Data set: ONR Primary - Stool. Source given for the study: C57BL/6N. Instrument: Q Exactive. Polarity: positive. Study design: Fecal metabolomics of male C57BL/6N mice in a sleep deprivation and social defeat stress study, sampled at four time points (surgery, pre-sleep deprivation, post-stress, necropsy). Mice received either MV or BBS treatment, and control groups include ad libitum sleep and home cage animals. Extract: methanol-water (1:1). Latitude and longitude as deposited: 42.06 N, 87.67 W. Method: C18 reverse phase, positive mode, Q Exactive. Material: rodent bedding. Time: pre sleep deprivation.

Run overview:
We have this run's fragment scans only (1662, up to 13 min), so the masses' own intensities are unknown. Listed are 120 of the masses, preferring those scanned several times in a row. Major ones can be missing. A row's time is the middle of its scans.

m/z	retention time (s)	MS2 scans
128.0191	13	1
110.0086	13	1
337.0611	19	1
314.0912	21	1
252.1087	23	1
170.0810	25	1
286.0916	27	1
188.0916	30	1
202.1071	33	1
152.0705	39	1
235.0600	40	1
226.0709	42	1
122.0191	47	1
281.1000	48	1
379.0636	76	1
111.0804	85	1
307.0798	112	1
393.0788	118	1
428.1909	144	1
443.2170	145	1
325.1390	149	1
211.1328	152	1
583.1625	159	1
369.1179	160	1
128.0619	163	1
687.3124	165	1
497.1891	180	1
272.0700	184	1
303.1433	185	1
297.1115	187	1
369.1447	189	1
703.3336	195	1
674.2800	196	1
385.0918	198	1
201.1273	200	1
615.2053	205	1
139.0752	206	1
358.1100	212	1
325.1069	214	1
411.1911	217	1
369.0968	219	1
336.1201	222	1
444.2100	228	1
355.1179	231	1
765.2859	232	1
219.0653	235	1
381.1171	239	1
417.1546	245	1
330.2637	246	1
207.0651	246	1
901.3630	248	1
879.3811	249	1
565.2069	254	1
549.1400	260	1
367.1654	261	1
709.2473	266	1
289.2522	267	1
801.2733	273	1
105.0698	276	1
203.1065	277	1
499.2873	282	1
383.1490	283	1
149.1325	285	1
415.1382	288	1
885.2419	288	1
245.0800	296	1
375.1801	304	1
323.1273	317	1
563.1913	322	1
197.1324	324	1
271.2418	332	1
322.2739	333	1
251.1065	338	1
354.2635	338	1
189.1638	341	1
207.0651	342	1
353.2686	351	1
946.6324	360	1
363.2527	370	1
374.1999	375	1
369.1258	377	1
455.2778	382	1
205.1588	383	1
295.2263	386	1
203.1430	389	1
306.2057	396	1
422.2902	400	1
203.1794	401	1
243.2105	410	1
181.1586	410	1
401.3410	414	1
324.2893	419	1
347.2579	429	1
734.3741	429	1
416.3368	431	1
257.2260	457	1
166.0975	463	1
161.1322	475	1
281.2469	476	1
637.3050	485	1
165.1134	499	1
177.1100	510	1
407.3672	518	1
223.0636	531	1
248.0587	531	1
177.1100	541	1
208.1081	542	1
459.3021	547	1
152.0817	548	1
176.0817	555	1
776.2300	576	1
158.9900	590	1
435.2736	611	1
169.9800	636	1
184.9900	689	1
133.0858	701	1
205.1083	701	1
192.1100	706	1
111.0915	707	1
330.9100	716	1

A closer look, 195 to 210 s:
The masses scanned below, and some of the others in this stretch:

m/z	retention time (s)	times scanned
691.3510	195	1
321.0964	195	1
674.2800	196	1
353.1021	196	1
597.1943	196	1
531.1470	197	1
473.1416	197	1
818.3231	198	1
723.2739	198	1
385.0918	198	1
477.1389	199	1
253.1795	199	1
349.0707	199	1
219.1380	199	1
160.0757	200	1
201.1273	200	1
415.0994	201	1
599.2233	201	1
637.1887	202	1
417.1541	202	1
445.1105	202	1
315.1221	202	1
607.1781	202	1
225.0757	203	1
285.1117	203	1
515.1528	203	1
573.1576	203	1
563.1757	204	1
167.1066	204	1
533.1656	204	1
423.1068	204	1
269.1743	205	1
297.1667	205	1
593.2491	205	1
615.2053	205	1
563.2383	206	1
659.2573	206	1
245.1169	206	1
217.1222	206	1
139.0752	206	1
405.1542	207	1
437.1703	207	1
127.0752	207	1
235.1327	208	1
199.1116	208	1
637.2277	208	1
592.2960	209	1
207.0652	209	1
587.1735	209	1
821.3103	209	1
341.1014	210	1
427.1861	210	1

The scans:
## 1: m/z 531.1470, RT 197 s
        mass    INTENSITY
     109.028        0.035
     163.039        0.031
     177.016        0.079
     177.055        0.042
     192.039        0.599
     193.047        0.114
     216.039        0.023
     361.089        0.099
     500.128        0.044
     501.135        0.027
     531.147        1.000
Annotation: Ion C24H28NaO12+, likely [M+Na]+ of C24H28O12; structure open.
Peaks: 531.147 C24H28NaO12+ (precursor) | 501.135 C23H26NaO11+ (CH2O lost) | 361.089 C16H18NaO8+ | 193.047 C8H10NaO4+ | 192.039 C8H9NaO4+• | 177.055 C10H9O3+ | 177.016 C7H6NaO4+ | 163.039 C9H7O3+ | 109.028 C6H5O2+
Candidates for C24H28O12 [M+Na]+, with the chance of each: 0.16 COc1cc(C=CC(=O)OCC2OC(Oc3c(OC)cc(O)cc3OC)C(O)C(O)C2O)ccc1O (in silico) | 0.84 not listed

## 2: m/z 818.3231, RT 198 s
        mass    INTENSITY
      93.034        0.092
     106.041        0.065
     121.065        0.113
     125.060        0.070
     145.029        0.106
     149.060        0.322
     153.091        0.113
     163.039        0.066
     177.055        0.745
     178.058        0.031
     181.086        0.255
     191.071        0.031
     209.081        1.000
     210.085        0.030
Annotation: Small ions: 125.060 C7H9O2+, 121.065 C8H9O+, 93.034 C6H5O+.

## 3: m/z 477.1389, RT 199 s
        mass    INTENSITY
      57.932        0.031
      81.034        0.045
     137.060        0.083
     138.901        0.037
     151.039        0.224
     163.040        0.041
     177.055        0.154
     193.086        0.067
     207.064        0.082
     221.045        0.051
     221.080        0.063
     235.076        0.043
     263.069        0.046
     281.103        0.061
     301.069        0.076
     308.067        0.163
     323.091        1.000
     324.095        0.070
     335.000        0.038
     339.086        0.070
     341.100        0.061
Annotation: Best ion formula, uncertain: C23H25O11+.
Peaks: 339.086 C19H15O6+ | 323.091 C19H15O5+ | 308.067 C18H12O5+• | 281.103 C14H17O6+ | 263.069 C17H11O3+ | 235.076 C16H11O2+ | 221.080 C12H13O4+ | 221.045 C11H9O5+ | 207.064 C11H11O4+ | 193.086 C11H13O3+ | 177.055 C10H9O3+ | 163.040 C9H7O3+ | 151.039 C8H7O3+ | 137.060 C8H9O2+ | 81.034 C5H5O+

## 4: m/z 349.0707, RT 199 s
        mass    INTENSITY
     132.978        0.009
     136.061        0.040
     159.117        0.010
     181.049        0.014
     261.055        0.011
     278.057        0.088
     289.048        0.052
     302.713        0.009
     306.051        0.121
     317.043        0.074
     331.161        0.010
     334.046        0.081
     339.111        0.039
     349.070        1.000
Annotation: Best ion formula, uncertain: C20H13O6+.
Peaks: 349.070 C20H13O6+ (precursor) | 306.051 C18H10O5+• | 278.057 C17H10O4+• | 261.055 C17H9O3+ (C3H4O3 lost) | 132.978 C3HO6+

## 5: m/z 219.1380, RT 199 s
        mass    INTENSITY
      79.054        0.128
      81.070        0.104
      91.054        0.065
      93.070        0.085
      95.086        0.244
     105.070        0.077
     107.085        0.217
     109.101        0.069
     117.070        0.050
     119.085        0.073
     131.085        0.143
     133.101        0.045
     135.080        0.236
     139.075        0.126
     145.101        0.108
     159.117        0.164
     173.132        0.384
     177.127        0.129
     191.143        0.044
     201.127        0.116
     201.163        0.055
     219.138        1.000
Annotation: Composition C14H19O2+; not identified further.
Peaks: 219.138 C14H19O2+ (precursor) | 201.127 C14H17O+ (H2O lost) | 191.143 C13H19O+ (CO lost) | 177.127 C12H17O+ (C2H2O lost) | 173.132 C13H17+ (CH2O2 lost) | 159.117 C12H15+ (C2H4O2 lost) | 145.101 C11H13+ (C3H6O2 lost) | 139.075 C8H11O2+ (C6H8 lost) | 135.080 C9H11O+ (C5H8O lost) | 133.101 C10H13+ (C4H6O2 lost) | 131.085 C10H11+ (C4H8O2 lost) | 119.085 C9H11+ | 117.070 C9H9+ | 109.101 C8H13+ | 107.085 C8H11+ | 105.070 C8H9+ | 95.086 C7H11+ | 93.070 C7H9+ | 91.054 C7H7+ | 81.070 C6H9+ | 79.054 C6H7+

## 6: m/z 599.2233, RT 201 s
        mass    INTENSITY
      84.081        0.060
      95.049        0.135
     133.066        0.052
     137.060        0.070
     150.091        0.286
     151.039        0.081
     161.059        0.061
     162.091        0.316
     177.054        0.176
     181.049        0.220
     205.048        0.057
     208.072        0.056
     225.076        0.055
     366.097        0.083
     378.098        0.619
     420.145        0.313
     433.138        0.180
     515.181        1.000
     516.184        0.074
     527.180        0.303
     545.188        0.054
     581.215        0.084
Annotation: Ranked ion formulas (unconfirmed): C30H35N2O11+ 0.73. Top candidate: [M+H]+ of C30H34N2O11. If C30H35N2O11+: peaks explained: 581.215 C30H33N2O10+, 527.180 C30H27N2O7+, 515.181 C29H27N2O7+, 433.138 C24H21N2O6+, 420.145 C24H22NO6+, 378.098 C21H16NO6+, 366.097 C20H16NO6+, 225.076 C11H13O5+, 181.049 C9H9O4+, 177.054 C10H9O3+, 162.091 C10H12NO+, 161.059 C10H9O2+, 151.039 C8H7O3+, 150.091 C9H12NO+, 137.060 C8H9O2+, 95.049 C6H7O+, 84.081 C5H10N+.

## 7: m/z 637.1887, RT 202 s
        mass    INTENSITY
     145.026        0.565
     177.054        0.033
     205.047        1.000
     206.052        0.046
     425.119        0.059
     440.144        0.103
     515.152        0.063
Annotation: Ion C31H34NaO13+, likely [M+Na]+ of C31H34O13; structure open.
Peaks: 515.152 C24H28NaO11+ | 440.144 C22H25NaO8+• | 425.119 C21H22NaO8+ | 205.047 C9H10NaO4+ | 145.026 C7H6NaO2+

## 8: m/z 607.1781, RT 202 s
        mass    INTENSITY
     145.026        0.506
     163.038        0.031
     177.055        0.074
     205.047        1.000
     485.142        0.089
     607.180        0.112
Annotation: [M+Na]+ of C30H32O12; a weak lead is benzoylpaeoniflorin, CC12CC3(O)OC(O1)C1(COC(=O)c4ccccc4)C3CC21OC1OC(COC(=O)c2ccccc2)C(O)C(O)C1O or something close to it.
Peaks: 607.180 C30H32NaO12+ (precursor) | 485.142 C23H26NaO10+ | 205.047 C9H10NaO4+ | 177.055 C10H9O3+ | 145.026 C7H6NaO2+
Candidates for C30H32O12 [M+Na]+, with the chance of each: 0.23 benzoylpaeoniflorin, CC12CC3(O)OC(O1)C1(COC(=O)c4ccccc4)C3CC21OC1OC(COC(=O)c2ccccc2)C(O)C(O)C1O | 0.13 COC1OC2(C)CC(=O)C3CC2(OC2OC(OC(=O)c4ccccc4)C(O)C(O)C2O)C13COC(=O)c1ccccc1 | 0.10 COC12CC3(C)OC(O1)C1(COC(=O)c4ccccc4)C2CC31OC1OC(OC(=O)c2ccccc2)C(O)C(O)C1O | 0.06 2'-O-Benzoylpaeoniflorin, CC12CC3(O)OC(O1)C1(COC(=O)c4ccccc4)C3CC21OC1OC(CO)C(O)C(O)C1OC(=O)c1ccccc1 | 0.48 not listed

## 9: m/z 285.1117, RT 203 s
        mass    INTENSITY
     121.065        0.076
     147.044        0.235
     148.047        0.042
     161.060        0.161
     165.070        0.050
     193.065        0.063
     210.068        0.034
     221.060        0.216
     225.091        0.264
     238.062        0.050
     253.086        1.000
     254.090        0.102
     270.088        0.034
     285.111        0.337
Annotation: Composition C17H17O4+; not identified further.
Peaks: 285.111 C17H17O4+ (precursor) | 253.086 C16H13O3+ (CH4O lost) | 225.091 C15H13O2+ (C2H4O2 lost) | 221.060 C15H9O2+ | 193.065 C14H9O+ (C3H8O3 lost) | 165.070 C13H9+ | 161.060 C10H9O2+ | 147.044 C9H7O2+ | 121.065 C8H9O+
Candidates for C17H18O5 [M+H-H2O]+, with the chance of each: 0.44 guaiacyl chalcone, COc1cc(C=CC(O)c2ccc(O)c(OC)c2)ccc1O | 0.56 not listed

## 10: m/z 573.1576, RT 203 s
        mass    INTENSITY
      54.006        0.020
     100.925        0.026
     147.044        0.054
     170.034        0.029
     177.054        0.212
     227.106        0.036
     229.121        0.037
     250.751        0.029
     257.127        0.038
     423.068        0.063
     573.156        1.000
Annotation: Best ion formula, uncertain: C26H30NaO13+.
Peaks: 573.156 C26H30NaO13+ (precursor) | 423.068 C20H16NaO9+ | 227.106 C15H15O2+ | 177.054 C10H9O3+ | 170.034 C9H7NaO2+• | 147.044 C9H7O2+

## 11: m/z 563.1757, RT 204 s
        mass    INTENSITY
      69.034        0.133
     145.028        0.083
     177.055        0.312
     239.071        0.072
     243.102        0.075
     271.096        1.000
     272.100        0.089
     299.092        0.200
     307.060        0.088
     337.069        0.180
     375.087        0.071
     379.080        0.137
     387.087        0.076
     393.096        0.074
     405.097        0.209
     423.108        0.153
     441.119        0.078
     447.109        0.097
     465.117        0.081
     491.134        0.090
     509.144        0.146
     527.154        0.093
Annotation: Best ion formula, uncertain: C27H31O13+.
Peaks: 527.154 C27H27O11+ (2 H2O lost) | 509.144 C27H25O10+ (3 H2O lost) | 491.134 C27H23O9+ | 465.117 C25H21O9+ | 447.109 C25H19O8+ | 441.119 C23H21O9+ | 307.060 C18H11O5+ | 299.092 C17H15O5+ | 271.096 C16H15O4+ | 243.102 C15H15O3+ | 239.071 C15H11O3+ | 177.055 C10H9O3+ | 145.028 C9H5O2+ | 69.034 C4H5O+

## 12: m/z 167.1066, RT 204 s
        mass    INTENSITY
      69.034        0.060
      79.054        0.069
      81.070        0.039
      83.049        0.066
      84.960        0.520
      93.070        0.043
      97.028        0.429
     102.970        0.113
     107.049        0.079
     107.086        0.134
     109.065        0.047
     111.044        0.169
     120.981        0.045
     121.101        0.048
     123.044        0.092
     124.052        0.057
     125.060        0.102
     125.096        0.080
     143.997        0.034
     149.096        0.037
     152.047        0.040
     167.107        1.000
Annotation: Composition C10H15O2+; not identified further.
Peaks: 167.107 C10H15O2+ (precursor) | 149.096 C10H13O+ (H2O lost) | 125.096 C8H13O+ (C2H2O lost) | 125.060 C7H9O2+ (C3H6 lost) | 124.052 C7H8O2+• | 123.044 C7H7O2+ (C3H8 lost) | 121.101 C9H13+ (CH2O2 lost) | 111.044 C6H7O2+ (C4H8 lost) | 109.065 C7H9O+ (C3H6O lost) | 107.086 C8H11+ (C2H4O2 lost) | 107.049 C7H7O+ (C3H8O lost) | 97.028 C5H5O2+ (C5H10 lost) | 93.070 C7H9+ (C3H6O2 lost) | 83.049 C5H7O+ (C5H8O lost) | 81.070 C6H9+ (C4H6O2 lost) | 79.054 C6H7+ (C4H8O2 lost) | 69.034 C4H5O+ (C6H10O lost)
Candidates for C10H14O2 [M+H]+, with the chance of each: 0.13 6-Pentyl-2H-pyran-2-one, CCCCCc1cccc(=O)o1 | 0.87 not listed

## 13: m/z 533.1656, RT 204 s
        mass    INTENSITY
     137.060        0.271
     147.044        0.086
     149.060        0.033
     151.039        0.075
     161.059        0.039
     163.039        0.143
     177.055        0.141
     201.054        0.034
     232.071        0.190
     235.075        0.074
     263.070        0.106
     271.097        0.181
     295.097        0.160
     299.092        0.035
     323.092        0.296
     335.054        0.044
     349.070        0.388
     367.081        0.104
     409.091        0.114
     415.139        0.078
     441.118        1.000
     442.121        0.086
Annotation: Best ion formula, uncertain: C26H29O12+.
Peaks: 441.118 C23H21O9+ (C3H8O3 lost) | 415.139 C22H23O8+ | 367.081 C20H15O7+ | 323.092 C19H15O5+ | 295.097 C18H15O4+ | 271.097 C16H15O4+ | 263.070 C17H11O3+ | 235.075 C16H11O2+ | 177.055 C10H9O3+ | 163.039 C9H7O3+ | 151.039 C8H7O3+ | 147.044 C9H7O2+ | 137.060 C8H9O2+

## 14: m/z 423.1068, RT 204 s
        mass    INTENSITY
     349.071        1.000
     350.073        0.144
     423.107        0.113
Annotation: Best ion formula, uncertain: C23H19O8+.
Peaks: 423.107 C23H19O8+ (precursor) | 349.071 C20H13O6+ (C3H6O2 lost)
Candidates for C23H18O8 [M+H]+, with the chance of each: 0.18 COC(=O)CC(c1oc2ccccc2c(=O)c1O)c1coc2ccc(OC)cc2c1=O | 0.82 not listed

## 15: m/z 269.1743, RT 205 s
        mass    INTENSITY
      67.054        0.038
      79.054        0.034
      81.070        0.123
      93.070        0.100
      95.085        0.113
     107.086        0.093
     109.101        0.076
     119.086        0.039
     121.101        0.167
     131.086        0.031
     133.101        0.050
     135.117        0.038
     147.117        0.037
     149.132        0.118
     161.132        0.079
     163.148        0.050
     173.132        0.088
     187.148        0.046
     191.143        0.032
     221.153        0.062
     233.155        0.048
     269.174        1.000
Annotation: Composition C15H25O4+; not identified further.
Peaks: 269.174 C15H25O4+ (precursor) | 221.153 C14H21O2+ (CH4O2 lost) | 191.143 C13H19O+ (C2H6O3 lost) | 187.148 C14H19+ | 173.132 C13H17+ | 163.148 C12H19+ | 161.132 C12H17+ | 149.132 C11H17+ | 147.117 C11H15+ | 135.117 C10H15+ | 133.101 C10H13+ | 131.086 C10H11+ | 121.101 C9H13+ | 119.086 C9H11+ | 109.101 C8H13+ | 107.086 C8H11+ | 95.085 C7H11+ | 93.070 C7H9+ | 81.070 C6H9+ | 79.054 C6H7+ | 67.054 C5H7+

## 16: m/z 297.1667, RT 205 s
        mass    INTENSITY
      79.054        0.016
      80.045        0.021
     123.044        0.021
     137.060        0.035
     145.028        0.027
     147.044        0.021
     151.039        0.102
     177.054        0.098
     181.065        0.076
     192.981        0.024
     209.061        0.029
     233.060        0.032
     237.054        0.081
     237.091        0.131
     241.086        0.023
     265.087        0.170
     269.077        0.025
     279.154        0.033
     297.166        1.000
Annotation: Likely inorganic or metal-containing ion. This scan alone may not settle the call.

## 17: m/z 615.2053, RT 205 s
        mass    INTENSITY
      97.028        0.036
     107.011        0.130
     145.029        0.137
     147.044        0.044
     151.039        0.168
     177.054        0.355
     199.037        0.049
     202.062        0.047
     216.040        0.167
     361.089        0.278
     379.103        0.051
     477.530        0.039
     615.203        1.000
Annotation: Elutes with scan 7, and the two masses fit one molecule, C31H34O13, as [M+Na]+ there and [M+H]+ here. From this scan alone: Small ions: 97.028 C5H5O2+. Ranked ion formulas (unconfirmed): C29H36NaO13+ 0.13.

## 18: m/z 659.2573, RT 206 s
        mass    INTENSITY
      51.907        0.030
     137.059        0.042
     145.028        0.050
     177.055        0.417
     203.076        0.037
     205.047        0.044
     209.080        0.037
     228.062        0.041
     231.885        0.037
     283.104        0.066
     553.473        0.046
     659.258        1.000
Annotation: Ranked ion formulas (unconfirmed): C34H40N2NaO10+ 0.28.

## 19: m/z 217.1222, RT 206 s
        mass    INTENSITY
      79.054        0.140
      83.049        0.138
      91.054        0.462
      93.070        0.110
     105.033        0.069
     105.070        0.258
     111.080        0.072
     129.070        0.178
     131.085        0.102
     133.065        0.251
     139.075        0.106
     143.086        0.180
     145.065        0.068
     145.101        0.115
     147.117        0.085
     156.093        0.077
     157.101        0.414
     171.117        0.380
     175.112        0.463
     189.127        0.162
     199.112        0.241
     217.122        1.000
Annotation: Composition C14H17O2+; not identified further.
Peaks: 217.122 C14H17O2+ (precursor) | 199.112 C14H15O+ (H2O lost) | 189.127 C13H17O+ (CO lost) | 175.112 C12H15O+ (C2H2O lost) | 171.117 C13H15+ (CH2O2 lost) | 157.101 C12H13+ (C2H4O2 lost) | 156.093 C12H12+• | 147.117 C11H15+ (C3H2O2 lost) | 145.101 C11H13+ (C3H4O2 lost) | 145.065 C10H9O+ (C4H8O lost) | 143.086 C11H11+ (C3H6O2 lost) | 139.075 C8H11O2+ (C6H6 lost) | 133.065 C9H9O+ (C5H8O lost) | 131.085 C10H11+ (C4H6O2 lost) | 129.070 C10H9+ (C4H8O2 lost) | 111.080 C7H11O+ | 105.070 C8H9+ | 105.033 C7H5O+ | 93.070 C7H9+ | 91.054 C7H7+ | 83.049 C5H7O+ | 79.054 C6H7+

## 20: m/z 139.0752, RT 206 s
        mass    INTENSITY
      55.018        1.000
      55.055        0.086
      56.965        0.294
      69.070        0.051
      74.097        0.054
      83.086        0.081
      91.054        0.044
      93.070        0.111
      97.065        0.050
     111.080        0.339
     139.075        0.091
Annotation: Composition C8H11O2+; not identified further.
Peaks: 139.075 C8H11O2+ (precursor) | 111.080 C7H11O+ (CO lost) | 97.065 C6H9O+ (C2H2O lost) | 93.070 C7H9+ (CH2O2 lost) | 91.054 C7H7+ (CH4O2 lost) | 83.086 C6H11+ (C2O2 lost) | 69.070 C5H9+ (C3H2O2 lost) | 55.055 C4H7+ (C4H4O2 lost) | 55.018 C3H3O+ (C5H8O lost)

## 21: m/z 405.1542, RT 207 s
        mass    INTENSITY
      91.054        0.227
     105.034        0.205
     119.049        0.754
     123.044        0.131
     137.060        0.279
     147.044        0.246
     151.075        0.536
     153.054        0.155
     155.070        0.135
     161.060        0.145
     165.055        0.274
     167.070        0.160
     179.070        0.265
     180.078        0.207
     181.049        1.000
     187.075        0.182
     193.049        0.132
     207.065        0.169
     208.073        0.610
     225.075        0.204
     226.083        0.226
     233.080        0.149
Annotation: Ion C21H25O8+, likely [M+H]+ of C21H24O8; structure open.
Peaks: 233.080 C13H13O4+ | 226.083 C11H14O5+• | 225.075 C11H13O5+ | 208.073 C11H12O4+• | 207.065 C11H11O4+ | 193.049 C10H9O4+ | 187.075 C12H11O2+ | 181.049 C9H9O4+ | 180.078 C10H12O3+• | 179.070 C10H11O3+ | 167.070 C9H11O3+ | 165.055 C9H9O3+ | 161.060 C10H9O2+ | 155.070 C8H11O3+ | 153.054 C8H9O3+ | 151.075 C9H11O2+ | 147.044 C9H7O2+ | 137.060 C8H9O2+ | 123.044 C7H7O2+ | 119.049 C8H7O+ | 105.034 C7H5O+ | 91.054 C7H7+
Candidates for C21H24O8 [M+H]+, with the chance of each: 0.14 COc1cc(C=CCO)ccc1OC(CO)C(=O)c1cc(OC)c(O)c(OC)c1 (in silico) | 0.86 not listed

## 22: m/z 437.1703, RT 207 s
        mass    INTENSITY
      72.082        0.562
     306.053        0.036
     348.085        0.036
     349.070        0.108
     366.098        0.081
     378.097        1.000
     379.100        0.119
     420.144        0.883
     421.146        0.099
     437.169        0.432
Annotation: Ion C24H25N2O6+, likely [M+H]+ of C24H24N2O6; structure open.
Peaks: 437.169 C24H25N2O6+ (precursor) | 420.144 C24H22NO6+ (NH3 lost) | 378.097 C21H16NO6+ (C3H9N lost) | 366.098 C20H16NO6+ (C4H9N lost) | 349.070 C20H13O6+ (C4H12N2 lost)

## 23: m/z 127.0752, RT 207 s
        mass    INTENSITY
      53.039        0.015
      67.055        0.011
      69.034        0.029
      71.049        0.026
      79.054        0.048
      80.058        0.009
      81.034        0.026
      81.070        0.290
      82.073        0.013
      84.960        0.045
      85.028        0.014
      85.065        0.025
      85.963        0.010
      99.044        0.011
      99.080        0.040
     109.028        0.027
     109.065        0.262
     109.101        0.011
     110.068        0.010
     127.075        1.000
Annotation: Composition C7H11O2+; not identified further.
Peaks: 127.075 C7H11O2+ (precursor) | 109.065 C7H9O+ (H2O lost) | 99.080 C6H11O+ (CO lost) | 85.065 C5H9O+ (C2H2O lost) | 85.028 C4H5O2+ (C3H6 lost) | 81.070 C6H9+ (CH2O2 lost) | 81.034 C5H5O+ (C2H6O lost) | 79.054 C6H7+ (CH4O2 lost) | 71.049 C4H7O+ (C3H4O lost) | 69.034 C4H5O+ (C3H6O lost) | 53.039 C4H5+ (C3H6O2 lost)

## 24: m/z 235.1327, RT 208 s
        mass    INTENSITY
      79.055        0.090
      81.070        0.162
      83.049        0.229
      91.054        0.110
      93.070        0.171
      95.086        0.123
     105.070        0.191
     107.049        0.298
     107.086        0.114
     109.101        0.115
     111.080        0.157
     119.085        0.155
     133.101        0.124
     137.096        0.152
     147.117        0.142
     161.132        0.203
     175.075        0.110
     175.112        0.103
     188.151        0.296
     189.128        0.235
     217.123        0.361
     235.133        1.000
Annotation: Ion C14H19O3+, likely [M+H]+ of C14H18O3; structure open.
Peaks: 235.133 C14H19O3+ (precursor) | 217.123 C14H17O2+ (H2O lost) | 189.128 C13H17O+ (CH2O2 lost) | 175.112 C12H15O+ (C2H4O2 lost) | 175.075 C11H11O2+ (C3H8O lost) | 161.132 C12H17+ (C2H2O3 lost) | 147.117 C11H15+ (C3H4O3 lost) | 137.096 C9H13O+ (C5H6O2 lost) | 133.101 C10H13+ | 119.085 C9H11+ | 111.080 C7H11O+ | 109.101 C8H13+ | 107.086 C8H11+ | 107.049 C7H7O+ | 105.070 C8H9+ | 95.086 C7H11+ | 93.070 C7H9+ | 91.054 C7H7+ | 83.049 C5H7O+ | 81.070 C6H9+ | 79.055 C6H7+

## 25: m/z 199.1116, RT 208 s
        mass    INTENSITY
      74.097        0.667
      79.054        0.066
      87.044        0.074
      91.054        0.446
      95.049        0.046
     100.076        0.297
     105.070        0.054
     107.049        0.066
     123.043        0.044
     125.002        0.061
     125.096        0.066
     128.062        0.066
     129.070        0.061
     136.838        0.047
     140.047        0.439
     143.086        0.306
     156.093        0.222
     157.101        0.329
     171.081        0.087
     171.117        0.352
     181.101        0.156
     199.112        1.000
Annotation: Composition C14H15O+; not identified further.
Peaks: 199.112 C14H15O+ (precursor) | 181.101 C14H13+ (H2O lost) | 171.117 C13H15+ (CO lost) | 171.081 C12H11O+ (C2H4 lost) | 157.101 C12H13+ (C2H2O lost) | 156.093 C12H12+• | 143.086 C11H11+ (C3H4O lost) | 129.070 C10H9+ (C4H6O lost) | 107.049 C7H7O+ (C7H8 lost) | 105.070 C8H9+ (C6H6O lost) | 95.049 C6H7O+ | 91.054 C7H7+ | 79.054 C6H7+

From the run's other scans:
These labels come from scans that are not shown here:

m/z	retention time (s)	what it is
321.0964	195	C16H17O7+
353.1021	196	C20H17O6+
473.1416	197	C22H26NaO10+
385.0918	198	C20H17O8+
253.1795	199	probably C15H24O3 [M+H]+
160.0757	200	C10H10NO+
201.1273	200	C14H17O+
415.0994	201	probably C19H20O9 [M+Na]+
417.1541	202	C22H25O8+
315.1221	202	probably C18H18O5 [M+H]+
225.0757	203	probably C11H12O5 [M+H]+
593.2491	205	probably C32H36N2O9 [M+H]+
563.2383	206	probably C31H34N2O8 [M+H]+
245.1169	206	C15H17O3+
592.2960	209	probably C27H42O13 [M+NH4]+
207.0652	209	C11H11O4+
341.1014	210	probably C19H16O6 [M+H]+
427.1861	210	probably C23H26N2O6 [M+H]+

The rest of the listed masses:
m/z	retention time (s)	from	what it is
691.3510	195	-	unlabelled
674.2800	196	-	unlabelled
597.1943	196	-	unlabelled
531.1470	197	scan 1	probably C24H28O12 [M+Na]+
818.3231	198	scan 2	unlabelled
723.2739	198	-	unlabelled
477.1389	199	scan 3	tentatively C23H25O11+
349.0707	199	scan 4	tentatively C20H13O6+
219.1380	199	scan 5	C14H19O2+
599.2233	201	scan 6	unlabelled
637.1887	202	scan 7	probably C31H34O13 [M+Na]+
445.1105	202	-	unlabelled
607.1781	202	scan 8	tentatively benzoylpaeoniflorin or an isomer, C30H32O12 [M+Na]+
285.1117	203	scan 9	C17H17O4+
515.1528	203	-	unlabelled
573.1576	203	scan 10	tentatively C26H30NaO13+
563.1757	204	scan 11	tentatively C27H31O13+
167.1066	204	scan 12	C10H15O2+
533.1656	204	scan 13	tentatively C26H29O12+
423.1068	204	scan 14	tentatively C23H19O8+
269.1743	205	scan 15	C15H25O4+
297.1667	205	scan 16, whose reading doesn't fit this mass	unlabelled
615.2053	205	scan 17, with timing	probably [M+H]+ of the molecule that gives 637.1887 (C31H34O13)
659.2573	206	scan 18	unlabelled
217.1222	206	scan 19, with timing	probably [M+H-H2O]+ of the molecule that gives 235.1327 (C14H18O3)
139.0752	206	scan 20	C8H11O2+
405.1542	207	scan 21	probably C21H24O8 [M+H]+
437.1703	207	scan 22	probably C24H24N2O6 [M+H]+
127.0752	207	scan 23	C7H11O2+
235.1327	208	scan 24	probably C14H18O3 [M+H]+
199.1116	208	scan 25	C14H15O+
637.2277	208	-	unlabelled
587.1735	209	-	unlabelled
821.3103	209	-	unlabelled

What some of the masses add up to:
- At 202 s, 2 masses probably come from one molecule, C31H34O13: 637.1887 [M+Na]+ and 615.2053 [M+H]+.
- At 208 s, 2 masses probably come from one molecule, C14H18O3: 235.1327 [M+H]+ and 217.1222 [M+H-H2O]+.